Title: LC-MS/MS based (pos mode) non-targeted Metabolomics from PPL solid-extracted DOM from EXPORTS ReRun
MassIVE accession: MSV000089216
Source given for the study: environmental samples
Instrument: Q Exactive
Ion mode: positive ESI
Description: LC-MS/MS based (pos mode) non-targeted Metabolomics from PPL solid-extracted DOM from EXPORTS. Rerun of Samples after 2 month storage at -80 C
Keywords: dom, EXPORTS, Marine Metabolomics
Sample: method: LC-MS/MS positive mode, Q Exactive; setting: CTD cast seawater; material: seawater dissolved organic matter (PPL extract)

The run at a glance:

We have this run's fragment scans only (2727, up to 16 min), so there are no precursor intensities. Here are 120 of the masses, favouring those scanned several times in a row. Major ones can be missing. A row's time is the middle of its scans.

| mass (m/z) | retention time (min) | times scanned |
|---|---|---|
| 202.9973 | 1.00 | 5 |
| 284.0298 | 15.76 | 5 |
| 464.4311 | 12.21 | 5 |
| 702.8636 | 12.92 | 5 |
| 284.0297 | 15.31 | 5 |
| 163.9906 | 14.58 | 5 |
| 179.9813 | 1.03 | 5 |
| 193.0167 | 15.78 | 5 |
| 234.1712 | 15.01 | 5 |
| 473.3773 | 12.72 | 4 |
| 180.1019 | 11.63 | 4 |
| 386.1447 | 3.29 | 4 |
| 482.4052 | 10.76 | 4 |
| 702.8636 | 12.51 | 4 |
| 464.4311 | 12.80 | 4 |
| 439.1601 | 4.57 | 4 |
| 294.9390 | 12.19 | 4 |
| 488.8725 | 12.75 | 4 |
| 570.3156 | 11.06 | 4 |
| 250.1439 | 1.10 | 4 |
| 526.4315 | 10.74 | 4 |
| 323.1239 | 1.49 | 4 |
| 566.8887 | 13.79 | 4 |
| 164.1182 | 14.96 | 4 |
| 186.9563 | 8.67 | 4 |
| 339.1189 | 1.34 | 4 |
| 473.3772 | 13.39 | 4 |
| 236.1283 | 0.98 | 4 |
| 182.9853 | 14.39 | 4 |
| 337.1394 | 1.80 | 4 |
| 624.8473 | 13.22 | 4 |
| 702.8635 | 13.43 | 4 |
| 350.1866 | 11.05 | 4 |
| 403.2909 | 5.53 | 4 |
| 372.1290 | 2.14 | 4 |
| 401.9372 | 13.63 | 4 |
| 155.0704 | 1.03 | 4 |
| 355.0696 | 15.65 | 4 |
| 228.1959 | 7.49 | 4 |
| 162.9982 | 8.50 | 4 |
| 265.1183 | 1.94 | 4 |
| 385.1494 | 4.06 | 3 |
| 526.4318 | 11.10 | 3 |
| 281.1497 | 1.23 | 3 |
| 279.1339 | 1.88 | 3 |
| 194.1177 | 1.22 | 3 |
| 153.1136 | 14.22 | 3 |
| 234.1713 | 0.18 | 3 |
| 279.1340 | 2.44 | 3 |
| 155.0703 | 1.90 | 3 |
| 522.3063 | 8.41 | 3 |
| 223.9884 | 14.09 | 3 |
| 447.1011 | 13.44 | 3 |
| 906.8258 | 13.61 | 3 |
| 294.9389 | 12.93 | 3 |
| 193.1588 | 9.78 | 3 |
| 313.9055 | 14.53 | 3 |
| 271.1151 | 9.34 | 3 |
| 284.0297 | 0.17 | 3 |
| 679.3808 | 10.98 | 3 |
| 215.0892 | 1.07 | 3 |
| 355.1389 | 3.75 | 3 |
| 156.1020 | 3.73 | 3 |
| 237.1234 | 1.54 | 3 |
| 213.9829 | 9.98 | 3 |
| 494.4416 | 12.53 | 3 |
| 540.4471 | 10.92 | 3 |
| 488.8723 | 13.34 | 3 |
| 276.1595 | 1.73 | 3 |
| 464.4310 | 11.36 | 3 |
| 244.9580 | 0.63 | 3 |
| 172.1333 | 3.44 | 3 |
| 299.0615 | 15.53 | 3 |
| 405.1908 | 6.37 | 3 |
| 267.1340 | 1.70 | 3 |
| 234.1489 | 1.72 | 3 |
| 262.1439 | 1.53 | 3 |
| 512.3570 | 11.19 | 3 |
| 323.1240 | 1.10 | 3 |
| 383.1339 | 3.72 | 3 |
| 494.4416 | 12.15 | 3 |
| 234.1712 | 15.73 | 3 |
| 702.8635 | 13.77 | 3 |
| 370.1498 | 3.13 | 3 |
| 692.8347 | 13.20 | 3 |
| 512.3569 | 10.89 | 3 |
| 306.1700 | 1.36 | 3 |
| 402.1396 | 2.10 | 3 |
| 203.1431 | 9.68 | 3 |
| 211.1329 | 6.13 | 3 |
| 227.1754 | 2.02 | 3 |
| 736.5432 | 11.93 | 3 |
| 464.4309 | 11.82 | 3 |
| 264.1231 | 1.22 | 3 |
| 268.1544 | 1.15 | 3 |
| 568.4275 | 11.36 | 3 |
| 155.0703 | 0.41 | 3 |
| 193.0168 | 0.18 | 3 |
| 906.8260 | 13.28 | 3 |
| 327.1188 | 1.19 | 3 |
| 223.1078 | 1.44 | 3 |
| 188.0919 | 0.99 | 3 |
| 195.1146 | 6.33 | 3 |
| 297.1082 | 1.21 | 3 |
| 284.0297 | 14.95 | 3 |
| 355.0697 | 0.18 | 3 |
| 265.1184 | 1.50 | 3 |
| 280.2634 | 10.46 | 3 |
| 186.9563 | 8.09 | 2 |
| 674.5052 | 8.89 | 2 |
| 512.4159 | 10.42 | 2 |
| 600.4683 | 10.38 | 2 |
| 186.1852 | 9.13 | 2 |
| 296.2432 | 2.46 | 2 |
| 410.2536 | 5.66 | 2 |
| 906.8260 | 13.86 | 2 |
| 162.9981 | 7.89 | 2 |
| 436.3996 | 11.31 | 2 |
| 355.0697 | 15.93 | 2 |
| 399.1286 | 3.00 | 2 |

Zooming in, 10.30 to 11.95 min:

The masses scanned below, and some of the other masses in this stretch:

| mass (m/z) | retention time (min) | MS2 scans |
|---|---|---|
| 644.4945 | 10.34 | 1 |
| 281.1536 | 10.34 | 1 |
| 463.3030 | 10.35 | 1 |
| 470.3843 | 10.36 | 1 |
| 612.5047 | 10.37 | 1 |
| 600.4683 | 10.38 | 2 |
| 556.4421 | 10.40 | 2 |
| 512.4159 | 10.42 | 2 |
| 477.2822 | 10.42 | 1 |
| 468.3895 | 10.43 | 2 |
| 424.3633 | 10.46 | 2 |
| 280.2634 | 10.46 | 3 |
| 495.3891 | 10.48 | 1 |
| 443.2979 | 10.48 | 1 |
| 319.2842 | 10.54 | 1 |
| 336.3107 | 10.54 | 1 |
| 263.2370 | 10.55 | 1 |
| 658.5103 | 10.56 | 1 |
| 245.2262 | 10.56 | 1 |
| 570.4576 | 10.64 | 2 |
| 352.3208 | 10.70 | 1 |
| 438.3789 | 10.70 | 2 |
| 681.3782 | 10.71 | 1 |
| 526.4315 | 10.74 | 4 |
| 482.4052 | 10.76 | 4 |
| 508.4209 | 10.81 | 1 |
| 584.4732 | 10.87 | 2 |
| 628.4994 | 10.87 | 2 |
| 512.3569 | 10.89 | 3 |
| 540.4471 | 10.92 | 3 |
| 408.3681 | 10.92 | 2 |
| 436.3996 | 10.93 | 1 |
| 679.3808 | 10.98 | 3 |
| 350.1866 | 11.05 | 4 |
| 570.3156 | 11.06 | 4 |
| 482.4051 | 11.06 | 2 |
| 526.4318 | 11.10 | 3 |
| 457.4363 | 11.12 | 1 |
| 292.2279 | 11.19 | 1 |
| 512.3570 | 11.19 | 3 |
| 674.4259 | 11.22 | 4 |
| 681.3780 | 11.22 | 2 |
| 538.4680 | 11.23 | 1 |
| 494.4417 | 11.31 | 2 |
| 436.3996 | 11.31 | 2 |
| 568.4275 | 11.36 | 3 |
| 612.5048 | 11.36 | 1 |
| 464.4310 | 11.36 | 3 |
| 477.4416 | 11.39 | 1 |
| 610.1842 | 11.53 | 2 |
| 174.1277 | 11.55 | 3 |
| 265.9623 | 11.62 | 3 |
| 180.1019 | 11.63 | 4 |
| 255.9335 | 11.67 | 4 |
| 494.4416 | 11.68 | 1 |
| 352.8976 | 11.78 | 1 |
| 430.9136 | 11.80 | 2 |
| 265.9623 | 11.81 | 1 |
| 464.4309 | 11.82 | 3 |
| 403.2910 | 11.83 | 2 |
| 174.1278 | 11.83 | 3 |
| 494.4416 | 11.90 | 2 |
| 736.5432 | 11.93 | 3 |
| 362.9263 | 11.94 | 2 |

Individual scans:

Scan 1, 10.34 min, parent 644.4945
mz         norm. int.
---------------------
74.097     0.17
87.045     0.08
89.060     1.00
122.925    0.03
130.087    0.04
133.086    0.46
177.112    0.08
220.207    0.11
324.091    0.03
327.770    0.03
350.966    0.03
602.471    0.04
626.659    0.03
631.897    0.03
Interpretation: [M+NH4]+ of C32H66O11; a weak lead is CCCCCCCCCCCCOCCOCCOCCOCCOCCOCCOCCOCCOCCOCCO or something close to it. Class: Organooxygen compounds.
Assigned peaks: 87.045 C4H7O2+ | 89.060 C4H9O2+ | 133.086 C6H13O3+ | 177.112 C8H17O4+ | 220.207 C15H26N+

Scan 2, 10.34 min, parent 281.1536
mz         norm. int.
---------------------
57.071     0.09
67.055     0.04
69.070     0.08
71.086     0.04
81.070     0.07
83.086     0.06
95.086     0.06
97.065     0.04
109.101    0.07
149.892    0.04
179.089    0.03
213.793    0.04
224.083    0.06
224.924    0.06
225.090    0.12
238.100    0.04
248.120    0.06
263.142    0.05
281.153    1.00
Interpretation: Composition C19H21O2+; not identified further.
Assigned peaks: 57.071 C4H9+ | 67.055 C5H7+ | 69.070 C5H9+ | 71.086 C5H11+ | 81.070 C6H9+ | 83.086 C6H11+ | 95.086 C7H11+ | 97.065 C6H9O+ | 109.101 C8H13+ | 238.100 C16H14O2+• | 248.120 C18H16O+• | 281.153 C19H21O2+ precursor

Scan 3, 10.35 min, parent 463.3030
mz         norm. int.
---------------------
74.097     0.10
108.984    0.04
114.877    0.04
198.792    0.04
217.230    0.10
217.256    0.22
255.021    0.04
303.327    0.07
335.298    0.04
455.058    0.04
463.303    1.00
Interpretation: Composition C25H44NaO6+; not identified further. Another ion of the same compound would help confirm this.

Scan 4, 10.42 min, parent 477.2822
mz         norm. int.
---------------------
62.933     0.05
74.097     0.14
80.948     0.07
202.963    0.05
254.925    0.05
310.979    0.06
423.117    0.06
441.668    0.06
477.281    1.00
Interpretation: Composition C25H42NaO7+; not identified further. Another ion of the same compound would help confirm this.

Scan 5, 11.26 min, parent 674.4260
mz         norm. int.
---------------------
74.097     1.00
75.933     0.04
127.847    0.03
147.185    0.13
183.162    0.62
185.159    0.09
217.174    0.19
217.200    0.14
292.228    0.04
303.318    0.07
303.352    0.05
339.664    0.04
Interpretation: By mass alone: 74.097 C4H12N+. Candidate ion formulas, none certain: C38H60NO9+ 0.40. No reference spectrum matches.

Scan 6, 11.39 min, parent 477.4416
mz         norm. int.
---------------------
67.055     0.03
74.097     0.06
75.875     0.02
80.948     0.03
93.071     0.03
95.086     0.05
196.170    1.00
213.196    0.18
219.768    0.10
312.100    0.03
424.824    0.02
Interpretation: Tentative composition C30H57N2O2+.
Assigned peaks: 74.097 C4H12N+ | 95.086 C7H11+ | 196.170 C12H22NO+ | 213.196 C12H25N2O+

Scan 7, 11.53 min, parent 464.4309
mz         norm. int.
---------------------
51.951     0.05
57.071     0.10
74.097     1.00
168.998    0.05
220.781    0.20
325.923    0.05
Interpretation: By mass alone: 74.097 C4H12N+, 57.071 C4H9+. No formula scored well. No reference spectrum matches.

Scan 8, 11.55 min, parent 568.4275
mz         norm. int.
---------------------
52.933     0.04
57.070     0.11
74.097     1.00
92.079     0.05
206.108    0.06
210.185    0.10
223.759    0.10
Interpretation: By mass alone: 74.097 C4H12N+, 57.070 C4H9+. No formula scored well. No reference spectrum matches.

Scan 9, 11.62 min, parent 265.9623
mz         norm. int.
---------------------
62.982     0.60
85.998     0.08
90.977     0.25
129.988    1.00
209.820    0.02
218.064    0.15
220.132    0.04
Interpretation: Likely inorganic or metal-containing ion.

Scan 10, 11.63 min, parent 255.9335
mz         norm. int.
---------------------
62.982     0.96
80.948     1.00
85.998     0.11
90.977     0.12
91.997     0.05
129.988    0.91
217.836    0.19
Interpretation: Likely inorganic or metal-containing ion.

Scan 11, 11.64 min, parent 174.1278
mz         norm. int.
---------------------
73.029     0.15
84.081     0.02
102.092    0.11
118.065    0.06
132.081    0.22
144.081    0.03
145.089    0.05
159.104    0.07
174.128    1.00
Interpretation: Likely 2,2,4-Trimethyl-1,2-dihydroquinoline, CC1=CC(C)(C)Nc2ccccc21 (C12H15N, [M+H]+). Class: Quinolines and derivatives.
Assigned peaks: 84.081 C5H10N+ (C7H6 lost) | 118.065 C8H8N+ (C4H8 lost) | 132.081 C9H10N+ (C3H6 lost) | 144.081 C10H10N+ (C2H6 lost) | 145.089 C10H11N+• | 159.104 C11H13N+• | 174.128 C12H16N+ precursor
Chance of each structure for C12H15N [M+H]+: 2,2,4-Trimethyl-1,2-dihydroquinoline, CC1=CC(C)(C)Nc2ccccc21 0.76 | none of these 0.24

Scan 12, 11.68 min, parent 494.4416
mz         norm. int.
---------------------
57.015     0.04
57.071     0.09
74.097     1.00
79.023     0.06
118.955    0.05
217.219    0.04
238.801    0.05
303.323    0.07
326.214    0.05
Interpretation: Tentative composition C27H60NO6+. Another ion of the same compound would help confirm this.
Assigned peaks: 57.071 C4H9+ | 74.097 C4H12N+

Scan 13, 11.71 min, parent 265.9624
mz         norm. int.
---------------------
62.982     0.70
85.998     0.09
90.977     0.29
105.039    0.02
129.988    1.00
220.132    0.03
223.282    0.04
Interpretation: Likely inorganic or metal-containing ion.

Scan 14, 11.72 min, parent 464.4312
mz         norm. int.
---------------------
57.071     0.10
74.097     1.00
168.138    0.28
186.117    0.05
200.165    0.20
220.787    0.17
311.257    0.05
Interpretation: By mass alone: 168.138 C10H18NO+, 74.097 C4H12N+, 57.071 C4H9+. No formula scored well. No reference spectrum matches.

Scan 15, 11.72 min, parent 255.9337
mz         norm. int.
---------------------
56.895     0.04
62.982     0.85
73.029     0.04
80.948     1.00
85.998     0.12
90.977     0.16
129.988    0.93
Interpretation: Likely inorganic or metal-containing ion.

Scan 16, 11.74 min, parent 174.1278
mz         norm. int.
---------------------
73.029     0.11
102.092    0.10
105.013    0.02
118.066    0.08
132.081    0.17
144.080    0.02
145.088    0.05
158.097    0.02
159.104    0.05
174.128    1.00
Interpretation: Likely 2,2,4-Trimethyl-1,2-dihydroquinoline, CC1=CC(C)(C)Nc2ccccc21 (C12H15N, [M+H]+). Class: Quinolines and derivatives.
Assigned peaks: 118.066 C8H8N+ (C4H8 lost) | 132.081 C9H10N+ (C3H6 lost) | 144.080 C10H10N+ (C2H6 lost) | 145.088 C10H11N+• | 158.097 C11H12N+ (CH4 lost) | 159.104 C11H13N+• | 174.128 C12H16N+ precursor
Chance of each structure for C12H15N [M+H]+: 2,2,4-Trimethyl-1,2-dihydroquinoline, CC1=CC(C)(C)Nc2ccccc21 0.76 | none of these 0.24

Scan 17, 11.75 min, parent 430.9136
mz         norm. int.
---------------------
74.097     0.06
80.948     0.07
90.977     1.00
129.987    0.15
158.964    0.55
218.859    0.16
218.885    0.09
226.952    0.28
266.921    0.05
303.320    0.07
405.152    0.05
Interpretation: Likely salt cluster ion.

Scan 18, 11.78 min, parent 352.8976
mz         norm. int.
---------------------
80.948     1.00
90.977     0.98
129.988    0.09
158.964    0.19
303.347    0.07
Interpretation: Likely inorganic or metal-containing ion.

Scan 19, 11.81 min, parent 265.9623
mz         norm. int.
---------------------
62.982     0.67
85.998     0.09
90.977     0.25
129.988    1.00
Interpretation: Likely inorganic or metal-containing ion.

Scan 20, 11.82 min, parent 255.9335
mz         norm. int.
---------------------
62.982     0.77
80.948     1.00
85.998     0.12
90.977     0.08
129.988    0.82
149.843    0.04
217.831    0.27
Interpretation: Likely inorganic or metal-containing ion.

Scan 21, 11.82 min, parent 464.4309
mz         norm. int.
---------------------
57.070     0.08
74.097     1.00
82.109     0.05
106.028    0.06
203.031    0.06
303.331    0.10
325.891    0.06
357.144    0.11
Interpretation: Composition C26H58NO5+; not identified further. Class: Organooxygen compounds. This scan alone may not settle the call.
Assigned peaks: 57.070 C4H9+

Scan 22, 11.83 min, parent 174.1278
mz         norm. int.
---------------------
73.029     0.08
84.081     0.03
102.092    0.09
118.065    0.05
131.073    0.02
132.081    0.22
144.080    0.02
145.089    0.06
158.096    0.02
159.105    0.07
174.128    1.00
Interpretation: Likely 2,2,4-Trimethyl-1,2-dihydroquinoline, CC1=CC(C)(C)Nc2ccccc21 (C12H15N, [M+H]+). Class: Quinolines and derivatives.
Assigned peaks: 84.081 C5H10N+ (C7H6 lost) | 118.065 C8H8N+ (C4H8 lost) | 132.081 C9H10N+ (C3H6 lost) | 144.080 C10H10N+ (C2H6 lost) | 145.089 C10H11N+• | 158.096 C11H12N+ (CH4 lost) | 159.105 C11H13N+• | 174.128 C12H16N+ precursor
Chance of each structure for C12H15N [M+H]+: 2,2,4-Trimethyl-1,2-dihydroquinoline, CC1=CC(C)(C)Nc2ccccc21 0.76 | none of these 0.24

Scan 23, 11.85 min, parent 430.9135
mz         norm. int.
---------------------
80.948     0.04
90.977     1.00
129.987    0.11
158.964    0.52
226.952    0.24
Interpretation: Likely salt cluster ion.

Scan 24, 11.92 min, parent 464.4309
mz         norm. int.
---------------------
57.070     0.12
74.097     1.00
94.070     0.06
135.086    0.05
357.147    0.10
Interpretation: Composition C26H58NO5+; not identified further. Class: Organooxygen compounds. This scan alone may not settle the call.
Assigned peaks: 57.070 C4H9+

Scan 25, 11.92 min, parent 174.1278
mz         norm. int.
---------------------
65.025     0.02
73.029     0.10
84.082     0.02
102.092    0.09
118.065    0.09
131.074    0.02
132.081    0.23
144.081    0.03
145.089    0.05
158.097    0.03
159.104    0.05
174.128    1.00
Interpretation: Likely 2,2,4-Trimethyl-1,2-dihydroquinoline, CC1=CC(C)(C)Nc2ccccc21 (C12H15N, [M+H]+). Class: Quinolines and derivatives.
Assigned peaks: 84.082 C5H10N+ (C7H6 lost) | 118.065 C8H8N+ (C4H8 lost) | 132.081 C9H10N+ (C3H6 lost) | 144.081 C10H10N+ (C2H6 lost) | 145.089 C10H11N+• | 158.097 C11H12N+ (CH4 lost) | 159.104 C11H13N+• | 174.128 C12H16N+ precursor
Chance of each structure for C12H15N [M+H]+: 2,2,4-Trimethyl-1,2-dihydroquinoline, CC1=CC(C)(C)Nc2ccccc21 0.76 | none of these 0.24

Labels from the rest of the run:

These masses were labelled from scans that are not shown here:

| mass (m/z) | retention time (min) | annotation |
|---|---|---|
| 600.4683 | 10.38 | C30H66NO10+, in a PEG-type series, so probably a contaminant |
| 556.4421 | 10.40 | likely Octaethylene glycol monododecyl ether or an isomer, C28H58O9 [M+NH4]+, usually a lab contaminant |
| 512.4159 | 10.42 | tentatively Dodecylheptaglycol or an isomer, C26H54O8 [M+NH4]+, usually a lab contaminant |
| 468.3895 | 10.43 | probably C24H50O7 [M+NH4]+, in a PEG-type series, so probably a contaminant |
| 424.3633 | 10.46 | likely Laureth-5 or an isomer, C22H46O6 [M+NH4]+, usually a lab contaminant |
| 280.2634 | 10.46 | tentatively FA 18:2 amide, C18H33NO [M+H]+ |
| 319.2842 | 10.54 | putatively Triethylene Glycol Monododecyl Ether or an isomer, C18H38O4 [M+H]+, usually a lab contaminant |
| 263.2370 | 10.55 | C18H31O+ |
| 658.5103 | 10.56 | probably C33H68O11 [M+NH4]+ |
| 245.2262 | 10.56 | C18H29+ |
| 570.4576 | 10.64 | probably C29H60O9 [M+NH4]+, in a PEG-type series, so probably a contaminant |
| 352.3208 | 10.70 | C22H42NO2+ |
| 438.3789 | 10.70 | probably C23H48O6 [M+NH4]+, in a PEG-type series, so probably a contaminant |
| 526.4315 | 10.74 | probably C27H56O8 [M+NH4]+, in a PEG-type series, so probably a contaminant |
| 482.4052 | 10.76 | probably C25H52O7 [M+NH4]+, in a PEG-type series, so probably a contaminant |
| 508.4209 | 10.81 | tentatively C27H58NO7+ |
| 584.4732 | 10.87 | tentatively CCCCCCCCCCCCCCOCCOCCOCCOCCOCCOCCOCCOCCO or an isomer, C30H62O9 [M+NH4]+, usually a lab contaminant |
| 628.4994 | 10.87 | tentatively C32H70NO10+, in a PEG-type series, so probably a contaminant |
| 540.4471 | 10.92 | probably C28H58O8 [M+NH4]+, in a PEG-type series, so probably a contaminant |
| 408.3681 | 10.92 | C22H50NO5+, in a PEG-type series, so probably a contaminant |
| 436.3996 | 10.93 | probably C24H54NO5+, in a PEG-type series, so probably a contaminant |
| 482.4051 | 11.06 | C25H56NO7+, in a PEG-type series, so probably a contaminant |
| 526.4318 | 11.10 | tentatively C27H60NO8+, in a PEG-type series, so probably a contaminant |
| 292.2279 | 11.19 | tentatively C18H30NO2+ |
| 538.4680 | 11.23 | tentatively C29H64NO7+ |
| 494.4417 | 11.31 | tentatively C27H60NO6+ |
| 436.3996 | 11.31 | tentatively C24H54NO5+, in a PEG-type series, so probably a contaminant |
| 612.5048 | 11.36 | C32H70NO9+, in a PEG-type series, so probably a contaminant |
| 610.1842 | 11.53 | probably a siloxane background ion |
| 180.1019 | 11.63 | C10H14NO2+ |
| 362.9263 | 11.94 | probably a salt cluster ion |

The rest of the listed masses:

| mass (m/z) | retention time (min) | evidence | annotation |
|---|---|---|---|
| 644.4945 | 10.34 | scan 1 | tentatively CCCCCCCCCCCCOCCOCCOCCOCCOCCOCCOCCOCCOCCOCCO or an isomer, C32H66O11 [M+NH4]+, usually a lab contaminant |
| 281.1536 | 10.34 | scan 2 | C19H21O2+ |
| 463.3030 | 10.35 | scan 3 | probably C25H44NaO6+ |
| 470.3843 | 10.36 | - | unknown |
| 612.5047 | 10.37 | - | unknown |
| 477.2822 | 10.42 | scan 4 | probably C25H42NaO7+ |
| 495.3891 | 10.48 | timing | probably [M+H]+ of the molecule that gives 512.4159 (tentatively Dodecylheptaglycol or an isomer), usually a lab contaminant |
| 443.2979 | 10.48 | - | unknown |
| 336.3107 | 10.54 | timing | probably [M+NH4]+ of the molecule that gives 319.2842 (putatively Triethylene Glycol Monododecyl Ether or an isomer), usually a lab contaminant |
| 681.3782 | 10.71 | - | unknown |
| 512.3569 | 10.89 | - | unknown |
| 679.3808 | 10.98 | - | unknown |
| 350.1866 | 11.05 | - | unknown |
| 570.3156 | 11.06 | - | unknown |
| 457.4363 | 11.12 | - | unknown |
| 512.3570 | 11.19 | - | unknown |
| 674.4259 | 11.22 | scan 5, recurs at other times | unknown (perhaps background, or a peak's tail) |
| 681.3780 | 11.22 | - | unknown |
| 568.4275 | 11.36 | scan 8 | unknown |
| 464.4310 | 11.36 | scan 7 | unknown |
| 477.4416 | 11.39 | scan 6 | tentatively C30H57N2O2+ |
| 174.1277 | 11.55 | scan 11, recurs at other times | likely 2,2,4-Trimethyl-1,2-dihydroquinoline, C12H15N [M+H]+, usually a lab contaminant (perhaps background, or a peak's tail) |
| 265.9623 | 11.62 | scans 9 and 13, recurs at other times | probably an inorganic or metal-containing ion (perhaps background, or a peak's tail) |
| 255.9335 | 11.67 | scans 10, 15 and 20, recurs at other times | probably an inorganic or metal-containing ion (perhaps background, or a peak's tail) |
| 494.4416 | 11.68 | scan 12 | tentatively C27H60NO6+ |
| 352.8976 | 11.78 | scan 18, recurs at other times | probably an inorganic or metal-containing ion (perhaps background, or a peak's tail) |
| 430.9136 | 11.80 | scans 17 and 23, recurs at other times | probably a salt cluster ion (perhaps background, or a peak's tail) |
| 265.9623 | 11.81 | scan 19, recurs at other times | probably an inorganic or metal-containing ion (perhaps background, or a peak's tail) |
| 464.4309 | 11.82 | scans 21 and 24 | probably C26H58NO5+ |
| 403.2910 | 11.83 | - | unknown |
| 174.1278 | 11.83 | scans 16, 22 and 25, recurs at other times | likely 2,2,4-Trimethyl-1,2-dihydroquinoline, C12H15N [M+H]+, usually a lab contaminant (perhaps background, or a peak's tail) |
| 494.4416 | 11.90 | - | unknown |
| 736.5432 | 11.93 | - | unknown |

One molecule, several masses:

- At 10.42 min, 2 masses probably come from one molecule, tentatively Dodecylheptaglycol or an isomer (C26H54O8), usually a lab contaminant: 512.4159 [M+NH4]+ and 495.3891 [M+H]+.
- At 10.54 min, 2 masses probably come from one molecule, putatively Triethylene Glycol Monododecyl Ether or an isomer (C18H38O4), usually a lab contaminant: 319.2842 [M+H]+ and 336.3107 [M+NH4]+.